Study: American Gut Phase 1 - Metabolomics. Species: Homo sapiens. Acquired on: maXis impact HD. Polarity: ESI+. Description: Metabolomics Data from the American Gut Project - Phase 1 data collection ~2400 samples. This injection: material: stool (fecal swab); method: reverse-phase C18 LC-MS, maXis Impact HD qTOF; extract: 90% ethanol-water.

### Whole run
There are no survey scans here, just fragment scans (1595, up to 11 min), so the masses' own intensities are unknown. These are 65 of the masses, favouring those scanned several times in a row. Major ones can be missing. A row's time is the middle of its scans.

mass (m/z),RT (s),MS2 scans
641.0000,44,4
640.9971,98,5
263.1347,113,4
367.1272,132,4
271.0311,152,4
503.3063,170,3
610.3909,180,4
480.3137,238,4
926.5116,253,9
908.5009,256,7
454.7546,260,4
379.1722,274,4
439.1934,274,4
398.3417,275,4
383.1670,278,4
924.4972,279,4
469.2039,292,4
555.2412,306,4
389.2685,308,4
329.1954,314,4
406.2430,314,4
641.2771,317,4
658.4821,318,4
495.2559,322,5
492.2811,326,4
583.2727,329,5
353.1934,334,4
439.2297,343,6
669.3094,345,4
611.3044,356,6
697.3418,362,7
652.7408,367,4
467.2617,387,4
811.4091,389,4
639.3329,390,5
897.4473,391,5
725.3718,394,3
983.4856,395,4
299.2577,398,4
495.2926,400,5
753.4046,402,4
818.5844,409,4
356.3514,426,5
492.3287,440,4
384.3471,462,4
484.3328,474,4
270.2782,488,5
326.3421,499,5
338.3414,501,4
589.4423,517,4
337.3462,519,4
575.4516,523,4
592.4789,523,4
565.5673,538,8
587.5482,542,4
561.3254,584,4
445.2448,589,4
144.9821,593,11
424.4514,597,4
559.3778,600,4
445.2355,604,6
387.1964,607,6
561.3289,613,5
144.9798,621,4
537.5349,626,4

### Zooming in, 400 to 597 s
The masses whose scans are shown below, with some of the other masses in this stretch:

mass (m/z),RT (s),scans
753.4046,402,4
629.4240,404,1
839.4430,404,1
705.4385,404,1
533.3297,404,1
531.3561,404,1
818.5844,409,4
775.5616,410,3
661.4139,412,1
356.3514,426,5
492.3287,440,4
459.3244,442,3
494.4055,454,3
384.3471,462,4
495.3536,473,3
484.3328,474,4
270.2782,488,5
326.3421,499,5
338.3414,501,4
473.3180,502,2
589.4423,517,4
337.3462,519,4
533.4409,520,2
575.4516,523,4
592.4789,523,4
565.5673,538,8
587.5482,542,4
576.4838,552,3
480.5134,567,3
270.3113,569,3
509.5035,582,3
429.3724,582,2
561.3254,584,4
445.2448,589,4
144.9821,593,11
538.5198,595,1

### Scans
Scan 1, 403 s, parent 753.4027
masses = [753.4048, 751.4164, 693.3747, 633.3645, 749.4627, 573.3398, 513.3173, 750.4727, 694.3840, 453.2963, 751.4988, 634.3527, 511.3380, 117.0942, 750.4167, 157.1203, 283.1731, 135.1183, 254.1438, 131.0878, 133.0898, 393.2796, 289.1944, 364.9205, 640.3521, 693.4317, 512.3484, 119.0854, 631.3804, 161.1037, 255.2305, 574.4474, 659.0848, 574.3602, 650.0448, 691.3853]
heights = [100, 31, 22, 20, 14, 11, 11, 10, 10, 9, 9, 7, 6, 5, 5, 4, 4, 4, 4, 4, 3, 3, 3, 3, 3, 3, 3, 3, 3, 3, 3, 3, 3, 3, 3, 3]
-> Losses from the precursor: C6H12O6 to 573.3398. Low-mass fragments fit 119.0854 C9H11+.

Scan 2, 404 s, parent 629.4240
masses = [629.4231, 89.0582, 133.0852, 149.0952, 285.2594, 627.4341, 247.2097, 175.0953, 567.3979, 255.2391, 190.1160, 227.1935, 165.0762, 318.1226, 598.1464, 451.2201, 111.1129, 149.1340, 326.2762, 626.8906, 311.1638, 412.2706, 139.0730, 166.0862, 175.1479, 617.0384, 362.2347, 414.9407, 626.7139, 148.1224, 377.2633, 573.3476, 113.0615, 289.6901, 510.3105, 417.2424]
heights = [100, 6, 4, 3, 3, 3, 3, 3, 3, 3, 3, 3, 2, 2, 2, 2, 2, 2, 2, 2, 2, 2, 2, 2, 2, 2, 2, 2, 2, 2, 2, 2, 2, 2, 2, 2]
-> Best ion formula, uncertain: C34H61O10+. This scan alone may not settle the call.

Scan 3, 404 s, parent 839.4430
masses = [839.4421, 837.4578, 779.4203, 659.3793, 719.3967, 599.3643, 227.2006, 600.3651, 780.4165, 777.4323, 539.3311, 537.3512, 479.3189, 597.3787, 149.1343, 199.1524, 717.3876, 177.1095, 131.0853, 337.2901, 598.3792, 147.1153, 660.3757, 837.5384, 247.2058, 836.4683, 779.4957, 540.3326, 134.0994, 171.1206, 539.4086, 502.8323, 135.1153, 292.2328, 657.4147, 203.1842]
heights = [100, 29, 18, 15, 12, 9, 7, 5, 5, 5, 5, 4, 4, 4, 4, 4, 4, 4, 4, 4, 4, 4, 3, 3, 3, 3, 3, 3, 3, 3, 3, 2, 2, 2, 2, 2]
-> Best ion formula, uncertain: C41H68NaO16+. This scan alone may not settle the call. (p = 0.78).
Peak assignments:
- 131.0853: C10H11+
- 227.2006: C14H27O2+
- 247.2058: C17H27O+
- 337.2901: C25H37+
- 479.3189: C24H47O9+
- 537.3512: C32H50NaO5+
- 539.3311: C31H48NaO6+
- 597.3787: C34H54NaO7+
- 598.3792: C34H55NaO7+•
- 599.3643: C28H55O13+
- 600.3651: C33H53NaO8+•
- 659.3793: C35H56NaO10+
- 717.3876: C39H57O12+
- 839.4421: precursor

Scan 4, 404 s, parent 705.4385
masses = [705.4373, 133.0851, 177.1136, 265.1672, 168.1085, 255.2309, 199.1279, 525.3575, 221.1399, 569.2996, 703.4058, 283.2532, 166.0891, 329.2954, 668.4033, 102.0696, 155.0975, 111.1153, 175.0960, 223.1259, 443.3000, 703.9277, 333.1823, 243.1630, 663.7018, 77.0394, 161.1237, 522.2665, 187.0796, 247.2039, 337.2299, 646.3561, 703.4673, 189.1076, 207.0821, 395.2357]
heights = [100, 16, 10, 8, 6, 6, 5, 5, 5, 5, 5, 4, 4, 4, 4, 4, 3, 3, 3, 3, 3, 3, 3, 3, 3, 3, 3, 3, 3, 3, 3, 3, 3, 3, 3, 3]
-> Best ion formula, uncertain: C34H66NaO13+. This scan alone may not settle the call.

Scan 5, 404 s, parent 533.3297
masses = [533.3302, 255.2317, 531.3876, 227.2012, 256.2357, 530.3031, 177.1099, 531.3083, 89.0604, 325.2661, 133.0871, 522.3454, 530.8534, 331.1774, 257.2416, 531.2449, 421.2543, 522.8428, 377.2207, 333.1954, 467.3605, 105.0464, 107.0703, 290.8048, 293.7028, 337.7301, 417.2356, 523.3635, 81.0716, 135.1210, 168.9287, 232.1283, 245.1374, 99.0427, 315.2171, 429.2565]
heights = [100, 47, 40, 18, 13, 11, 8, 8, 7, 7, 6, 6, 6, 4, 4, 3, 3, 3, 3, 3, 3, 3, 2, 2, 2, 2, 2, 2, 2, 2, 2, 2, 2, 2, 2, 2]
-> Low-mass fragments fit 107.0703 C4H11O3+, 89.0604 C4H9O2+. Possible markers: 89.0604 (polyethylene glycol unit).

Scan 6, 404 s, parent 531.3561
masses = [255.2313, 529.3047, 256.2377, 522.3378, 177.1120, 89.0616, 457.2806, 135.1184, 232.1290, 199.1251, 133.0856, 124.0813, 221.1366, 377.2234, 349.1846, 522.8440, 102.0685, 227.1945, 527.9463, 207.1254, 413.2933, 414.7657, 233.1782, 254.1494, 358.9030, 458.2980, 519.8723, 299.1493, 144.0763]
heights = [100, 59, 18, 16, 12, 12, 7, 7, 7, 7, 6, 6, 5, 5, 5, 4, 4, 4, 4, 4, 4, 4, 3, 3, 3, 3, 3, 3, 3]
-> Best ion formula, uncertain: C28H51O9+. This scan alone may not settle the call. (p = 0.72).
Peak assignments:
- 221.1366: C10H21O5+
- 255.2313: C16H31O2+
- 349.1846: C16H29O8+
- 457.2806: C24H41O8+
Candidates for C28H50O9 [M+H]+, with the chance of each:
- CCCCCCC=CCC(CC(=O)OC(CCCCCCC)CC(=O)O)OC1OC(C)C(O)C(O)C1O, p=0.20
- CCCCCCC=CCC(CC(=O)O)OC(=O)CC(CCCCCCC)OC1OC(C)C(O)C(O)C1O (in silico), p=0.03
- something else, p=0.77

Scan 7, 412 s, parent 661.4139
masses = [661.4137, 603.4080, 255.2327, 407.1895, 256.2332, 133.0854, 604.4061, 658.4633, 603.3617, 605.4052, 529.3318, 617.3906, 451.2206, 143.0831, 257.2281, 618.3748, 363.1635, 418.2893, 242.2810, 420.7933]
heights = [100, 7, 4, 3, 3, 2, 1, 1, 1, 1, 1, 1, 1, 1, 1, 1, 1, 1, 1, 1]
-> C32H62NaO12+; most likely C32H62O12 as [M+Na]+. No structure assigned. (p = 0.93).
Peak assignments:
- 255.2327: C16H31O2+
- 529.3318: C26H50NaO9+
- 661.4137: precursor
Candidates for C32H62O12 [M+Na]+, with the chance of each:
- CCCCCCCCCCCCCC(=O)OCCOCCOCCOCCOCCOCCOCCOCCOCC(=O)O (in silico), p=0.21
- something else, p=0.79

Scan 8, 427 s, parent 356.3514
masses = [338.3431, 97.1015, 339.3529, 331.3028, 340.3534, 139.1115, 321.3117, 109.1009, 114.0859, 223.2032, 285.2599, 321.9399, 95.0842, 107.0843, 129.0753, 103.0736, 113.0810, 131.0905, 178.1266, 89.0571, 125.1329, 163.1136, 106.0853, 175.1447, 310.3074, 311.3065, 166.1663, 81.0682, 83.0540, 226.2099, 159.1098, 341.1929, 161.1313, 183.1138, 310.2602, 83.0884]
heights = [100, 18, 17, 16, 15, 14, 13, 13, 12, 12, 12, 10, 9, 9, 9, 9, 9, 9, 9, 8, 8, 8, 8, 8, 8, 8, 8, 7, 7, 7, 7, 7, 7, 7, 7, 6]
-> The ion is C22H46NO2+. (p = 0.97).
Peak assignments:
- 97.1015: C7H13+
- 106.0853: C4H12NO2+
- 109.1009: C8H13+
- 125.1329: C9H17+
- 139.1115: C9H15O+
- 161.1313: C12H17+
- 338.3431: C22H44NO+

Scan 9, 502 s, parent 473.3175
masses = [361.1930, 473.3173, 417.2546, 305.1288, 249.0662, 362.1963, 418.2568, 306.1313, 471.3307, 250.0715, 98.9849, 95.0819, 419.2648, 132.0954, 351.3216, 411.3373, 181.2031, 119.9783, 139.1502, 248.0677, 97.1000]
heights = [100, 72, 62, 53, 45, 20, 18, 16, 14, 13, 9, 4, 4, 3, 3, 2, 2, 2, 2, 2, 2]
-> C29H46O3P+; most likely C29H45O3P as [M+H]+. No structure assigned. (p = 0.92). Likely class: Benzene and substituted derivatives.
Peak assignments:
- 249.0662: C13H14O3P+
- 305.1288: C17H22O3P+
- 361.1930: C21H30O3P+
- 417.2546: C25H38O3P+
- 473.3173: precursor
Candidates for C29H45O3P [M+H]+, with the chance of each:
- CC(C)(C)c1ccc(OP(C)(=O)Oc2ccc(C(C)(C)C)cc2C(C)(C)C)c(C(C)(C)C)c1, p=0.25
- bis(2,4-ditert-butylphenyl) methyl phosphite, COP(Oc1ccc(C(C)(C)C)cc1C(C)(C)C)Oc1ccc(C(C)(C)C)cc1C(C)(C)C, p=0.14
- Cc1cc(C(C)(C)C)c(OP(O)Oc2ccc(C(C)(C)C)cc2C(C)(C)C)c(C(C)(C)C)c1, p=0.11
- something else, p=0.50

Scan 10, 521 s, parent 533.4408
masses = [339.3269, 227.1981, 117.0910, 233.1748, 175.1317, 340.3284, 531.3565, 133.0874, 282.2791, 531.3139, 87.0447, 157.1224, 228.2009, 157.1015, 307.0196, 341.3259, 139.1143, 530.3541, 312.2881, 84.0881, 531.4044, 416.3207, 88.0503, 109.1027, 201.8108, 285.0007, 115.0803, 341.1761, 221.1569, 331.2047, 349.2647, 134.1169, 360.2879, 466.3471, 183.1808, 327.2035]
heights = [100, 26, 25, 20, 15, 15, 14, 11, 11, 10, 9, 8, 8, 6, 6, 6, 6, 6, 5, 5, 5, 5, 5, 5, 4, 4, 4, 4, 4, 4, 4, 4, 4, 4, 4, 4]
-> C30H61O7+; most likely C30H60O7 as [M+H]+. No structure assigned. (p = 0.93).
Peak assignments:
- 87.0447: C4H7O2+
- 117.0910: C6H13O2+
- 157.1015: C12H13+
- 157.1224: C9H17O2+
- 175.1317: C9H19O3+
- 233.1748: C12H25O4+
- 339.3269: C22H43O2+
Candidates for C30H60O7 [M+H]+, with the chance of each:
- CCCCCCCCCCCCCCCCCCCC(=O)OCCOCCOCCOCCOCCO (in silico), p=0.15
- something else, p=0.85

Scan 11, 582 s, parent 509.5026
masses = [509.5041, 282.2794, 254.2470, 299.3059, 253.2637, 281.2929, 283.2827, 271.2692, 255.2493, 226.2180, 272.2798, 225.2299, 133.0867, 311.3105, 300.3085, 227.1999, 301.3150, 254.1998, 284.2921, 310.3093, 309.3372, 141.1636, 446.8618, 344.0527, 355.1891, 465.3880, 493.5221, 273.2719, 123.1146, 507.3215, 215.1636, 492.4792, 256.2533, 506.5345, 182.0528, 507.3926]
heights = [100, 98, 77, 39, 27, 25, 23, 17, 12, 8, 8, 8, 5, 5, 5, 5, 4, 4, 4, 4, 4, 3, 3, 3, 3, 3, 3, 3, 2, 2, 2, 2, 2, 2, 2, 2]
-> C32H65N2O2+; most likely C32H64N2O2 as [M+H]+. No structure assigned. (p = 0.93). Likely class: Fatty Acyls.
Peak assignments:
- 227.1999: C14H27O2+
- 253.2637: C16H33N2+
- 254.2470: C16H32NO+
- 281.2929: C18H37N2+
- 282.2794: C18H36NO+
- 299.3059: C18H39N2O+
- 509.5041: precursor
Candidates for C32H64N2O2 [M+H]+, with the chance of each:
- N-[2-(tetradecanoylamino)ethyl]hexadecanamide, CCCCCCCCCCCCCCCC(=O)NCCNC(=O)CCCCCCCCCCCCC, p=0.50
- something else, p=0.50

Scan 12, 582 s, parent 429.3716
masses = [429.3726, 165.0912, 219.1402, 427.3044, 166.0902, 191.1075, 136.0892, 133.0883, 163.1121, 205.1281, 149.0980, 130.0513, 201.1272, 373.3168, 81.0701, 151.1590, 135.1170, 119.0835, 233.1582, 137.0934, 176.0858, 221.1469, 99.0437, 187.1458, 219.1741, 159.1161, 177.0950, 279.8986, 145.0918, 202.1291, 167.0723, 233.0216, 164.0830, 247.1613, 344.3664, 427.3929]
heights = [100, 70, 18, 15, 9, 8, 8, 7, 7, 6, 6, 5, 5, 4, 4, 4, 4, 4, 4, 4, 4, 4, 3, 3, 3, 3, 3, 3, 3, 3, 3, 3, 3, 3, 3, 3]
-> The ion is C29H49O2+. (p = 0.98).
Peak assignments:
- 81.0701: C6H9+
- 99.0437: C5H7O2+
- 135.1170: C10H15+
- 159.1161: C12H15+
- 163.1121: C11H15O+
- 165.0912: C10H13O2+
- 201.1272: C14H17O+
- 219.1741: C15H23O+
- 429.3726: precursor

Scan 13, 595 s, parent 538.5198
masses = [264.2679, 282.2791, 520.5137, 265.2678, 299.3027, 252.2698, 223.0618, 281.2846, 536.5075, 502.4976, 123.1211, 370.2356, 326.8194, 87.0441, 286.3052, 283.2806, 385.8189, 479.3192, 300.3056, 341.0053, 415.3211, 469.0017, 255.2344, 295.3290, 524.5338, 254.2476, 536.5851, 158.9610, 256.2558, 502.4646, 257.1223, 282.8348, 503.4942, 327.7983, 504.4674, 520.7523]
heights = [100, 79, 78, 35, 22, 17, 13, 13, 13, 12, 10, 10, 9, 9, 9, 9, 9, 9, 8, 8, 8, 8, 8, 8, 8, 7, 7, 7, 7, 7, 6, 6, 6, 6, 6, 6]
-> The fragments point to ceramide: Cer 18:1;O2/16:0, C34H67NO3, [M+H]+.
Peak assignments:
- 87.0441: C4H7O2+
- 254.2476: C16H32NO+
- 264.2679: C18H34N+
- 281.2846: C19H37O+
- 282.2791: C18H36NO+
- 502.4976: C34H64NO+

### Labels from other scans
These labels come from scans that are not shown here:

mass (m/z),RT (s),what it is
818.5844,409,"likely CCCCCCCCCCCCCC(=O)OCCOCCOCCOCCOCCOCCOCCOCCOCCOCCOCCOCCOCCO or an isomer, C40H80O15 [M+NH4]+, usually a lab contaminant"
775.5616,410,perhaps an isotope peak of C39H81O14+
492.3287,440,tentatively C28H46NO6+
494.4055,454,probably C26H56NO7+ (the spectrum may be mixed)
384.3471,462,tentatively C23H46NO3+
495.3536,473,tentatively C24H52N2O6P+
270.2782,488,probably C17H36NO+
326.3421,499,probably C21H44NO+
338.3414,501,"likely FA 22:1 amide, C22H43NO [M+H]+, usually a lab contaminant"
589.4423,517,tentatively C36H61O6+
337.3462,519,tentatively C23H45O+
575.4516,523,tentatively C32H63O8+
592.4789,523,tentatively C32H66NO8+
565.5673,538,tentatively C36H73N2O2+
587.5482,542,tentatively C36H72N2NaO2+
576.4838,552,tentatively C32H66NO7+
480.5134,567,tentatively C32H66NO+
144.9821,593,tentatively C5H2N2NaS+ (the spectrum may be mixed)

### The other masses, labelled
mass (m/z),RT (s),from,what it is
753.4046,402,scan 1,unknown
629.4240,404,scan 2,tentatively C34H61O10+
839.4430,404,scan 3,tentatively C41H68NaO16+
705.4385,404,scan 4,tentatively C34H66NaO13+
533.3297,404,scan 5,unknown
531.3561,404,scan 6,tentatively C28H51O9+
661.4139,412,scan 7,probably C32H62O12 [M+Na]+
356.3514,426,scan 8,C22H46NO2+
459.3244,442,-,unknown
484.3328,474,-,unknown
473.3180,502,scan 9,probably C29H45O3P [M+H]+
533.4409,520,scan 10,probably C30H60O7 [M+H]+
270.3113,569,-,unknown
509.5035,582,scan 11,probably C32H64N2O2 [M+H]+
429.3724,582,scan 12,C29H49O2+
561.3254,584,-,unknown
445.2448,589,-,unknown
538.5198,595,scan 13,"Cer 18:1;O2/16:0, C34H67NO3 [M+H]+"